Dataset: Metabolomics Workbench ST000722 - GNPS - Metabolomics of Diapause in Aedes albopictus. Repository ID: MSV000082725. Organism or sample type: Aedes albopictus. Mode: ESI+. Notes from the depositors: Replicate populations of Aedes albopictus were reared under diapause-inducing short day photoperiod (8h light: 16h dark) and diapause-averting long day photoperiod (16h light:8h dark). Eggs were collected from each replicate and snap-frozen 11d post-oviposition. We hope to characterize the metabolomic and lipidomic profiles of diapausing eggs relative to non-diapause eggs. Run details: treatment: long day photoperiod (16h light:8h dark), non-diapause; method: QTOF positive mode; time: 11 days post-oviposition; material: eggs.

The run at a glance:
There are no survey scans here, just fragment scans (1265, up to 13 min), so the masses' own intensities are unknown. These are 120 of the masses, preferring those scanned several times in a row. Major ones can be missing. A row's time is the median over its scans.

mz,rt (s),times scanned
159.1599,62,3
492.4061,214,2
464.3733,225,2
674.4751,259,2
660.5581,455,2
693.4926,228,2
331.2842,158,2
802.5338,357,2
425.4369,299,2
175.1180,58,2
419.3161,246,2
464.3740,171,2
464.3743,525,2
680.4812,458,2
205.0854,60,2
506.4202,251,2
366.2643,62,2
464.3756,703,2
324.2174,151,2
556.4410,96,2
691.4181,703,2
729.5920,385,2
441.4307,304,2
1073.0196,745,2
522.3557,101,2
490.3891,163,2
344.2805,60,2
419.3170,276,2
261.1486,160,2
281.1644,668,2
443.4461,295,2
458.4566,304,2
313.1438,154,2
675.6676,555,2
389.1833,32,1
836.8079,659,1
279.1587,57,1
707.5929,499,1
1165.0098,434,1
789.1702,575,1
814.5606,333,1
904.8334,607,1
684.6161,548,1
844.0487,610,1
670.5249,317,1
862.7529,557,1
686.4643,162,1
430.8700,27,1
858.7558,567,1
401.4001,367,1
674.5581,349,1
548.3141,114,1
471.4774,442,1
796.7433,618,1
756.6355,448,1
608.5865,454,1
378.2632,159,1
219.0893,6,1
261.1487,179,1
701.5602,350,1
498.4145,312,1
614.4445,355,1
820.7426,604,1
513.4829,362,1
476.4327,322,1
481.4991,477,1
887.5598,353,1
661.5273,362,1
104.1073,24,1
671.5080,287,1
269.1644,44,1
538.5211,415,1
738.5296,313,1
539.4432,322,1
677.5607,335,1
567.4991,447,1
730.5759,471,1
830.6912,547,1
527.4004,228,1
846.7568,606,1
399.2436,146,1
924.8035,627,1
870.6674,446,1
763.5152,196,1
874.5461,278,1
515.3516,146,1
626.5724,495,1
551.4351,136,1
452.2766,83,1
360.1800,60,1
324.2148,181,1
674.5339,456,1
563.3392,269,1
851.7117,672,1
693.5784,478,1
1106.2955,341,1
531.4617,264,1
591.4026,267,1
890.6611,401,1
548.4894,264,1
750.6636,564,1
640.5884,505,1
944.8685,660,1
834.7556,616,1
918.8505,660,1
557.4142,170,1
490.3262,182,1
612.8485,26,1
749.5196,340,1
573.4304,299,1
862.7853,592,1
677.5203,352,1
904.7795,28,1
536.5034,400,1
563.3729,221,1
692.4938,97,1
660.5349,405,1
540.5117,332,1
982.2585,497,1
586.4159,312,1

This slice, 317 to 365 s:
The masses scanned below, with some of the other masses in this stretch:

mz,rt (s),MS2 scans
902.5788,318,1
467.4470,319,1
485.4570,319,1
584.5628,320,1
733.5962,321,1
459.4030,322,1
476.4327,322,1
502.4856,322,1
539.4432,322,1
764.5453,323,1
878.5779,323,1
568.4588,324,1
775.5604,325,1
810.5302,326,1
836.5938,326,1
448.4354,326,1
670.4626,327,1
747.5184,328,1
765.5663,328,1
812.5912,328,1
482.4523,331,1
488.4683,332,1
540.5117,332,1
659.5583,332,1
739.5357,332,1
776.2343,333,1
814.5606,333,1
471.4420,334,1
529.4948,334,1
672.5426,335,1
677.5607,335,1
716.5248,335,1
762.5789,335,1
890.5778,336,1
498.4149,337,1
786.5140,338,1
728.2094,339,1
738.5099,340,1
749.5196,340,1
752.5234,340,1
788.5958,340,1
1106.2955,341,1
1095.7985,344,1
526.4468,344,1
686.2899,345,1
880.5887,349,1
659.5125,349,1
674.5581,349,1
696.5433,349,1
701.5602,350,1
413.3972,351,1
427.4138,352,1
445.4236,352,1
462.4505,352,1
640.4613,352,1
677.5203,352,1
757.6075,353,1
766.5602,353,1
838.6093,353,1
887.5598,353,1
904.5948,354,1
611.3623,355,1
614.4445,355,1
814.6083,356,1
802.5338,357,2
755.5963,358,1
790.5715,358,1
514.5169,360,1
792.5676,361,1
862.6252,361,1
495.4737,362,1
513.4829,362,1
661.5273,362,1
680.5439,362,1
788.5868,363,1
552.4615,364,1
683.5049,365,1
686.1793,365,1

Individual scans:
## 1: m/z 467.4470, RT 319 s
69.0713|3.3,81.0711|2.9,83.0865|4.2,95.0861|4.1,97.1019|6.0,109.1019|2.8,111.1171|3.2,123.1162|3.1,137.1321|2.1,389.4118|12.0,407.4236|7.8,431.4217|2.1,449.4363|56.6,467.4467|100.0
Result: Composition C30H59O3+; not identified further. (p = 0.98).
Peak formulas, by exact mass:
- 83.0865: C6H11+
- 95.0861: C7H11+
- 97.1019: C7H13+
- 109.1019: C8H13+
- 111.1171: C8H15+
- 123.1162: C9H15+
- 389.4118: C28H53+
- 407.4236: C28H55O+
- 449.4363: C30H57O2+
- 467.4467: C30H59O3+ (precursor)

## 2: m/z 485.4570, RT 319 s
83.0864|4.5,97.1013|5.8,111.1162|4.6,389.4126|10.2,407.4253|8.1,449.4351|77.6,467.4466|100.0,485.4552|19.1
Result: Composition C30H61O4+; not identified further. (p = 0.99). Likely class: Fatty Acyls.
Peak formulas, by exact mass:
- 83.0864: C6H11+
- 97.1013: C7H13+
- 111.1162: C8H15+
- 389.4126: C28H53+
- 407.4253: C28H55O+
- 449.4351: C30H57O2+
- 467.4466: C30H59O3+
- 485.4552: C30H61O4+ (precursor)

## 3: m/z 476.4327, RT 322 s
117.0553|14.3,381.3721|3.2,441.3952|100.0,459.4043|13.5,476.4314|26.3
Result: Ion C27H58NO5+, likely [M+NH4]+ of C27H54O5; structure open. (p = 0.99).
Peak formulas, by exact mass:
- 117.0553: C5H9O3+
- 441.3952: C27H53O4+
- 459.4043: C27H55O5+
- 476.4314: C27H58NO5+ (precursor)

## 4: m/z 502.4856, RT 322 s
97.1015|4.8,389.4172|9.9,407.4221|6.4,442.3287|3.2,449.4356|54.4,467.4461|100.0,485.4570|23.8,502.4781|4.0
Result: Ion C30H64NO4+, likely [M+NH4]+ of C30H60O4; structure open. (p = 0.99).
Peak formulas, by exact mass:
- 97.1015: C7H13+
- 407.4221: C28H55O+
- 449.4356: C30H57O2+
- 467.4461: C30H59O3+
- 485.4570: C30H61O4+
- 502.4781: C30H64NO4+ (precursor)

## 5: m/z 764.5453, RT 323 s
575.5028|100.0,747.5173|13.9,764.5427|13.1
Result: Tentative composition C40H79NO10P+.
Peak formulas, by exact mass:
- 575.5028: C37H67O4+
- 747.5173: C40H76O10P+
- 764.5427: C40H79NO10P+ (precursor)

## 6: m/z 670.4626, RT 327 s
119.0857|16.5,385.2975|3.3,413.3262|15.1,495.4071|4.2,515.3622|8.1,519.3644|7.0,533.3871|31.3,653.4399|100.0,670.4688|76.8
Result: Tentative composition C40H64NO7+. (p = 0.87).
Peak formulas, by exact mass:
- 119.0857: C9H11+
- 413.3262: C24H45O5+
- 519.3644: C31H51O6+
- 653.4399: C40H61O7+
- 670.4688: C40H64NO7+ (precursor)

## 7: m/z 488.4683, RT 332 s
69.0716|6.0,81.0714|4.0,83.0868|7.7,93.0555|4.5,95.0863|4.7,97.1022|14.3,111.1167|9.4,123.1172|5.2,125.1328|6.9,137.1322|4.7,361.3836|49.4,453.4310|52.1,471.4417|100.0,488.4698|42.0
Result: Ion C29H62NO4+, likely [M+NH4]+ of C29H58O4; structure open. (p = 0.99).
Peak formulas, by exact mass:
- 93.0555: C3H9O3+
- 95.0863: C7H11+
- 97.1022: C7H13+
- 111.1167: C8H15+
- 123.1172: C9H15+
- 125.1328: C9H17+
- 137.1322: C10H17+
- 361.3836: C26H49+
- 453.4310: C29H57O3+
- 471.4417: C29H59O4+
- 488.4698: C29H62NO4+ (precursor)

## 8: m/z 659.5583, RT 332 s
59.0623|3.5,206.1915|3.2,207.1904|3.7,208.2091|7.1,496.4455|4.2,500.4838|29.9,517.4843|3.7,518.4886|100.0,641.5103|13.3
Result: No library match. Formula candidates: C37H75N2O7+ 0.10.

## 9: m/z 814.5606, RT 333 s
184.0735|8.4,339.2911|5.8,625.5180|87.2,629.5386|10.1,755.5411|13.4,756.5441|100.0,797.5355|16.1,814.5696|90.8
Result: Level 3: PG 38:5 | C44H77O10P | [M+NH4]+. Only the total of carbons and double bonds is known.
Peak formulas, by exact mass:
- 755.5411: C42H78NO8P+•
- 797.5355: C44H78O10P+

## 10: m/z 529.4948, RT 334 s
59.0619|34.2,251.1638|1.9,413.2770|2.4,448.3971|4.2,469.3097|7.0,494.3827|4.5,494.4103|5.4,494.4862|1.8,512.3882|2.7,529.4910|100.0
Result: Composition C31H65N2O4+; not identified further. This ion alone may not settle the call.

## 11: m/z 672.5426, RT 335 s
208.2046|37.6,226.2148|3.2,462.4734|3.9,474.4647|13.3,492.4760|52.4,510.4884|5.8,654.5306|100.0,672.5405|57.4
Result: Likely the lipid HexCer 32:1;O2 (C38H73NO8, [M+H]+). (p = 0.83).
Peak formulas, by exact mass:
- 208.2046: C14H26N+
- 474.4647: C32H60NO+
- 492.4760: C32H62NO2+
- 510.4884: C32H64NO3+
- 654.5306: C38H72NO7+
- 672.5405: C38H74NO8+ (precursor)

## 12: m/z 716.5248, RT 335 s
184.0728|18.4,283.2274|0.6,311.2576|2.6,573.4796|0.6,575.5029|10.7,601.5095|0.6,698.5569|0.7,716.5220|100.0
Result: Composition C39H75NO8P+; not identified further. (p = 0.96).
Peak formulas, by exact mass:
- 184.0728: C5H15NO4P+
- 311.2576: C19H35O3+
- 575.5029: C37H67O4+
- 716.5220: C39H75NO8P+ (precursor)

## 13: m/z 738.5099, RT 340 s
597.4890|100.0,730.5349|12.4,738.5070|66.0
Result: Tentative composition C41H73NO8P+. (p = 0.82).
Peak formulas, by exact mass:
- 597.4890: C39H65O4+
- 738.5070: C41H73NO8P+ (precursor)

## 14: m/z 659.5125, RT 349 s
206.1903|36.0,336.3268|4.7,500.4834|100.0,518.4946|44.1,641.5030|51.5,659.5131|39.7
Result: A weak lead: PE-Cer 34:2;O2, C36H71N2O6P, [M+H]+. (p = 0.69).
Peak formulas, by exact mass:
- 206.1903: C14H24N+
- 336.3268: C22H42NO+
- 500.4834: C34H62NO+
- 518.4946: C34H64NO2+
- 641.5030: C36H70N2O5P+
- 659.5131: C36H72N2O6P+ (precursor)

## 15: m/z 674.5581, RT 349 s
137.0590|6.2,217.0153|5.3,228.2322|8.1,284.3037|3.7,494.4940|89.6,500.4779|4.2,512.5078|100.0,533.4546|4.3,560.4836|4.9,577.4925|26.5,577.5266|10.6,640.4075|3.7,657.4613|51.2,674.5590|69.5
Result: Composition C38H76NO8+; not identified further.

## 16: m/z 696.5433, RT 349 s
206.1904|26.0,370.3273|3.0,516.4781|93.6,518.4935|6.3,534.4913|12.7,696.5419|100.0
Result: A weak lead: HexCer 32:0;O2, C38H75NO8, [M+Na]+. This ion alone may not settle the call. (p = 0.64).
Peak formulas, by exact mass:
- 206.1904: C14H24N+
- 516.4781: C32H63NNaO2+
- 534.4913: C34H64NO3+
- 696.5419: C38H75NNaO8+ (precursor)

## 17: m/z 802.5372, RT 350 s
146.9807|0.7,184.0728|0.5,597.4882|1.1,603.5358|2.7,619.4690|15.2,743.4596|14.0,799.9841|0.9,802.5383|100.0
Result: Likely the lipid PC 36:5 (C44H78NO8P, [M+Na]+). (p = 0.85).
Peak formulas, by exact mass:
- 146.9807: C2H5NaO4P+
- 743.4596: C41H69NaO8P+
- 802.5383: C44H78NNaO8P+ (precursor)

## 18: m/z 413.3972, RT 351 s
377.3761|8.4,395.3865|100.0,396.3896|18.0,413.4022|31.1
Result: Tentative composition C26H53O3+. (p = 0.62).
Peak formulas, by exact mass:
- 377.3761: C26H49O+
- 395.3865: C26H51O2+
- 413.4022: C26H53O3+ (precursor)

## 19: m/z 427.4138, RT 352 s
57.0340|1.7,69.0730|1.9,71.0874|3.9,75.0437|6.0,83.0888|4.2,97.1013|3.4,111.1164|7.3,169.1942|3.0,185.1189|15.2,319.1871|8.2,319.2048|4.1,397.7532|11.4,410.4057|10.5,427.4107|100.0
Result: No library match. No formula scored well. Small ions: 169.1942 C12H25+, 111.1164 C8H15+, 97.1013 C7H13+, 75.0437 C3H7O2+, 57.0340 C3H5O+.

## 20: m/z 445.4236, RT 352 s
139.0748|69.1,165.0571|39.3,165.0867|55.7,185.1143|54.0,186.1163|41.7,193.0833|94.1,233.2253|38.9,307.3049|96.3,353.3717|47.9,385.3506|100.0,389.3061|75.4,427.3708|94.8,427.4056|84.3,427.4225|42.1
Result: Tentative composition C27H57O4+. This ion alone may not settle the call.

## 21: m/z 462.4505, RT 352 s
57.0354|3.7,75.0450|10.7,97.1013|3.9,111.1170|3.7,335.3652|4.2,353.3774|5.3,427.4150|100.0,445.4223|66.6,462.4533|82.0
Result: Ion C27H60NO4+, likely [M+NH4]+ of C27H56O4; structure open. (p = 0.74).
Peak formulas, by exact mass:
- 75.0450: C3H7O2+
- 335.3652: C24H47+
- 353.3774: C24H49O+
- 427.4150: C27H55O3+
- 445.4223: C27H57O4+
- 462.4533: C27H60NO4+ (precursor)
Candidates for C27H56O4 [M+NH4]+, with the chance of each:
- 18% CCCCCCCCCCCCCCCCCCCCCCC(O)COCC(O)CO (in silico)
- 82% something else

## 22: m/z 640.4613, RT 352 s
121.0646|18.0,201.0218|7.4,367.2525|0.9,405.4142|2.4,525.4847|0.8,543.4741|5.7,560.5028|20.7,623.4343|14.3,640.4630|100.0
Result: Ion C36H66NO6S+, likely [M+H]+ of C36H65NO6S; structure open. (p = 0.96).
Peak formulas, by exact mass:
- 121.0646: C8H9O+
- 201.0218: C8H9O4S+
- 367.2525: C18H39O5S+
- 525.4847: C33H65O4+
- 543.4741: C36H63O3+
- 560.5028: C36H66NO3+
- 623.4343: C36H63O6S+
- 640.4630: C36H66NO6S+ (precursor)
Candidates for C36H65NO6S [M+H]+, with the chance of each:
- 20% O=C(CCCCCCCCCCCCCCCCCCCCCCCCCCCO)NCCc1ccc(OS(=O)(=O)O)cc1 (in silico)
- 80% something else

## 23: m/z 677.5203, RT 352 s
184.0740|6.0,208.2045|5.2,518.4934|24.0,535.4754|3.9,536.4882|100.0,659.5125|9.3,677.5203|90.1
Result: A weak lead: PE-Cer 34:1;O3, C36H73N2O7P, [M+H]+. (p = 0.67).
Peak formulas, by exact mass:
- 208.2045: C14H26N+
- 518.4934: C34H64NO2+
- 659.5125: C36H72N2O6P+
- 677.5203: C36H74N2O7P+ (precursor)

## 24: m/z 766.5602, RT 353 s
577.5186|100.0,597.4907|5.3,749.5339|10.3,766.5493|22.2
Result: Tentative composition C40H81NO10P+.
Peak formulas, by exact mass:
- 577.5186: C37H69O4+
- 597.4907: C39H65O4+
- 749.5339: C40H78O10P+
- 766.5493: C40H81NO10P+ (precursor)

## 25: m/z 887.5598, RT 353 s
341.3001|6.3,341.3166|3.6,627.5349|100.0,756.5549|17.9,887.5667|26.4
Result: A weak lead: PI 38:4, C47H83O13P, [M+H]+. (p = 0.59).
Peak formulas, by exact mass:
- 627.5349: C41H71O4+
- 887.5667: C47H84O13P+ (precursor)

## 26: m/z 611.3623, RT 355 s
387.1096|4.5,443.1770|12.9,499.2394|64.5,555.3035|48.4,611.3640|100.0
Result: Tentative composition C40H52O3P+. (p = 0.66). Likely class: Benzene and substituted derivatives.
Peak formulas, by exact mass:
- 443.1770: C28H28O3P+
- 499.2394: C32H36O3P+
- 555.3035: C36H44O3P+
- 611.3640: C40H52O3P+ (precursor)
Candidates for C40H51O3P [M+H]+, with the chance of each:
- 10% CC(C)(C)c1ccc(OP(Oc2ccc(-c3ccccc3)cc2)Oc2ccc(C(C)(C)C)cc2C(C)(C)C)c(C(C)(C)C)c1 (in silico)
- 90% something else

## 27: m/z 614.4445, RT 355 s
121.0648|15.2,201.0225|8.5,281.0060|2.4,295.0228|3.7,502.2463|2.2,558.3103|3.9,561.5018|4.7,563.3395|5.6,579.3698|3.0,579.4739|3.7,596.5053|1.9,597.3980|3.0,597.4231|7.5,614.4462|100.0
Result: Tentative composition C34H64NO6S+.

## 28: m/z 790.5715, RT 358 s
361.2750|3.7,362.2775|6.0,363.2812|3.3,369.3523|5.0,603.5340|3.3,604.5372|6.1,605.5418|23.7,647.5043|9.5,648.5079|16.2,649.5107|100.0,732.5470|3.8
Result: Tentative composition C46H81NO7P+. (p = 0.82).
Peak formulas, by exact mass:
- 369.3523: C27H45+
- 604.5372: C35H75NO4P+

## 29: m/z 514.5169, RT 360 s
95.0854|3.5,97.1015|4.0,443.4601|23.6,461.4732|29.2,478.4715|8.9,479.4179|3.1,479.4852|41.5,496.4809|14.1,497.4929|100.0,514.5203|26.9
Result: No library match. Formula candidates: C32H68NO3+ 0.72. Under C32H68NO3+: fragment formulas: 497.4929 C32H65O3+, 479.4852 C32H63O2+, 461.4732 C32H61O+, 443.4601 C32H59+, 97.1015 C7H13+.

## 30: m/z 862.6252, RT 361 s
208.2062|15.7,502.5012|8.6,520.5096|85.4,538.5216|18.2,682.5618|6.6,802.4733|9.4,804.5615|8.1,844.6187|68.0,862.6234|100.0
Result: A weak lead: Hex2Cer 34:1;O2, C46H87NO13, [M+H]+. (p = 0.64).
Peak formulas, by exact mass:
- 208.2062: C14H26N+
- 502.5012: C34H64NO+
- 520.5096: C34H66NO2+
- 538.5216: C34H68NO3+
- 682.5618: C40H76NO7+
- 844.6187: C46H86NO12+
- 862.6234: C46H88NO13+ (precursor)

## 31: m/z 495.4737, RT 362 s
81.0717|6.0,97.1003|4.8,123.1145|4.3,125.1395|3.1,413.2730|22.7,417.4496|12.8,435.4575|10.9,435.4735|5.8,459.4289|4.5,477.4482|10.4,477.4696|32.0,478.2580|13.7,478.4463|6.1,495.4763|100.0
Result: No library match. No formula scored well. Neutral losses: NH3 to 478.4463. Small ions: 97.1003 C7H13+.

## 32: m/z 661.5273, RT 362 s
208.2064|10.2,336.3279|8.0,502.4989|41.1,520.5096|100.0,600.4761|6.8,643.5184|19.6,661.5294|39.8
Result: A weak lead: PE-Cer 34:1;O2, C36H73N2O6P, [M+H]+. (p = 0.56).
Peak formulas, by exact mass:
- 208.2064: C14H26N+
- 336.3279: C22H42NO+
- 502.4989: C34H64NO+
- 520.5096: C34H66NO2+
- 600.4761: C34H67NO5P+
- 643.5184: C36H72N2O5P+
- 661.5294: C36H74N2O6P+ (precursor)

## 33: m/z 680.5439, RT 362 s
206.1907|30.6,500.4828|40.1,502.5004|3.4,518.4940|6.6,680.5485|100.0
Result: Likely the lipid HexCer 34:2;O2 (C40H75NO8, [M+H-H2O]+). (p = 0.71).
Peak formulas, by exact mass:
- 206.1907: C14H24N+
- 500.4828: C34H62NO+
- 502.5004: C34H64NO+
- 518.4940: C34H64NO2+
- 680.5485: C40H74NO7+ (precursor)

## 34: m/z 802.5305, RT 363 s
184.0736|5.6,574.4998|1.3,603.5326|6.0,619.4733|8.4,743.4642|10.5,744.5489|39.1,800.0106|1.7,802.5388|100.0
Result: Tentative composition C44H78NNaO8P+. A better scan would help confirm this.

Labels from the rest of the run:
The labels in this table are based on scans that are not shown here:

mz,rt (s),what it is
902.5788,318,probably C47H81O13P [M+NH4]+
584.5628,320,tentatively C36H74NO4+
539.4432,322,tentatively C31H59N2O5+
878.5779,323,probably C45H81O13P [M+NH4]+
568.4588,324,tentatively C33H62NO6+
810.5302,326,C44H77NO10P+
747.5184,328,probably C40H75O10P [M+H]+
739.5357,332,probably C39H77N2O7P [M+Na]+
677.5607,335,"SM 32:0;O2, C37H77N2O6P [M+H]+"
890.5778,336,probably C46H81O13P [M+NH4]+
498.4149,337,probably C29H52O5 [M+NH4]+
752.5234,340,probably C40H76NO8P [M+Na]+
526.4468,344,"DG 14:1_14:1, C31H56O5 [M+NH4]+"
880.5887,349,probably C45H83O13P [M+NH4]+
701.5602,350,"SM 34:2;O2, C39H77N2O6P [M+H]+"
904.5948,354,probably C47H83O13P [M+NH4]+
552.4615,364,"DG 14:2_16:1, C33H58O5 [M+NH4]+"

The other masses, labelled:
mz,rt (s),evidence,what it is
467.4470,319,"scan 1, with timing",probably [M+H-H2O]+ of the molecule that gives 502.4856 (C30H60O4)
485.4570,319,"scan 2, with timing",probably [M+H]+ of the molecule that gives 502.4856 (C30H60O4)
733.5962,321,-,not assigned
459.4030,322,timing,probably [M+H]+ of the molecule that gives 476.4327 (C27H54O5)
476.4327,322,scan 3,probably C27H54O5 [M+NH4]+
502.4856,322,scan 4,probably C30H60O4 [M+NH4]+
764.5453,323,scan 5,tentatively C40H79NO10P+
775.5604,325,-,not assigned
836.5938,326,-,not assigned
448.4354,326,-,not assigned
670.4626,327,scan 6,tentatively C40H64NO7+
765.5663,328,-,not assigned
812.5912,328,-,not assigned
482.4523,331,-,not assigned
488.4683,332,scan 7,probably C29H58O4 [M+NH4]+
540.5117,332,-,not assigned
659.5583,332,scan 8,not assigned
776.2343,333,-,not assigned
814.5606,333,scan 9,"PG 38:5 or its isomer BMP, C44H77O10P [M+NH4]+"
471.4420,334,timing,probably [M+H]+ of the molecule that gives 488.4683 (C29H58O4)
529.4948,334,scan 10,probably C31H65N2O4+
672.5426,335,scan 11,"likely HexCer 32:1;O2, C38H73NO8 [M+H]+"
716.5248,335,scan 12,C39H75NO8P+
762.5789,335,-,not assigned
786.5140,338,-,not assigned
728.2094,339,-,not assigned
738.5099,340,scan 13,tentatively C41H73NO8P+
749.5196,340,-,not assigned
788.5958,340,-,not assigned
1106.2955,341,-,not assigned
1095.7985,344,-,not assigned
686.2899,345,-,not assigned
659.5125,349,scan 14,"tentatively PE-Cer 34:2;O2, C36H71N2O6P [M+H]+"
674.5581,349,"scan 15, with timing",probably [M+H]+ of the molecule that gives 696.5433 (tentatively HexCer 32:0;O2)
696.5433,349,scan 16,"tentatively HexCer 32:0;O2, C38H75NO8 [M+Na]+"
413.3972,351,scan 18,tentatively C26H53O3+
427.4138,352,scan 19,not assigned
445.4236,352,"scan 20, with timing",probably [M+H]+ of the molecule that gives 462.4505 (C27H56O4)
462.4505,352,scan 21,probably C27H56O4 [M+NH4]+
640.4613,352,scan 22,probably C36H65NO6S [M+H]+
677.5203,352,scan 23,"tentatively PE-Cer 34:1;O3, C36H73N2O7P [M+H]+"
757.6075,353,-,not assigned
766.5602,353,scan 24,tentatively C40H81NO10P+
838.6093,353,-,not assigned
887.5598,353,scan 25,"tentatively PI 38:4, C47H83O13P [M+H]+"
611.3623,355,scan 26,tentatively C40H52O3P+
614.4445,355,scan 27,tentatively C34H64NO6S+
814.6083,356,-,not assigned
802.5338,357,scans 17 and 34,"likely PC 36:5, C44H78NO8P [M+Na]+"
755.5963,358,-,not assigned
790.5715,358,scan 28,tentatively C46H81NO7P+
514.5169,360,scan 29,not assigned
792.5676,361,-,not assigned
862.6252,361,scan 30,"tentatively Hex2Cer 34:1;O2, C46H87NO13 [M+H]+"
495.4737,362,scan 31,not assigned
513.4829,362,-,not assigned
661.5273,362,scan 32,"tentatively PE-Cer 34:1;O2, C36H73N2O6P [M+H]+"
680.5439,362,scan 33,"likely HexCer 34:2;O2, C40H75NO8 [M+H-H2O]+"
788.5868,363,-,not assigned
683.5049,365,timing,probably [M+Na]+ of the molecule that gives 661.5273 (tentatively PE-Cer 34:1;O2)
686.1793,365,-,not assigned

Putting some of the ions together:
- At 322 s, 2 masses probably come from one molecule, C27H54O5: 476.4327 [M+NH4]+ and 459.4030 [M+H]+.
- At 322 s, 3 masses probably come from one molecule, C30H60O4: 502.4856 [M+NH4]+, 485.4570 [M+H]+ and 467.4470 [M+H-H2O]+.
- At 332 s, 2 masses probably come from one molecule, C29H58O4: 488.4683 [M+NH4]+ and 471.4420 [M+H]+.
- At 349 s, 2 masses probably come from one molecule, tentatively HexCer 32:0;O2 (C38H75NO8): 696.5433 [M+Na]+ and 674.5581 [M+H]+.
- At 352 s, 2 masses probably come from one molecule, C27H56O4: 462.4505 [M+NH4]+ and 445.4236 [M+H]+.
- At 362 s, 2 masses probably come from one molecule, tentatively PE-Cer 34:1;O2 (C36H73N2O6P): 661.5273 [M+H]+ and 683.5049 [M+Na]+.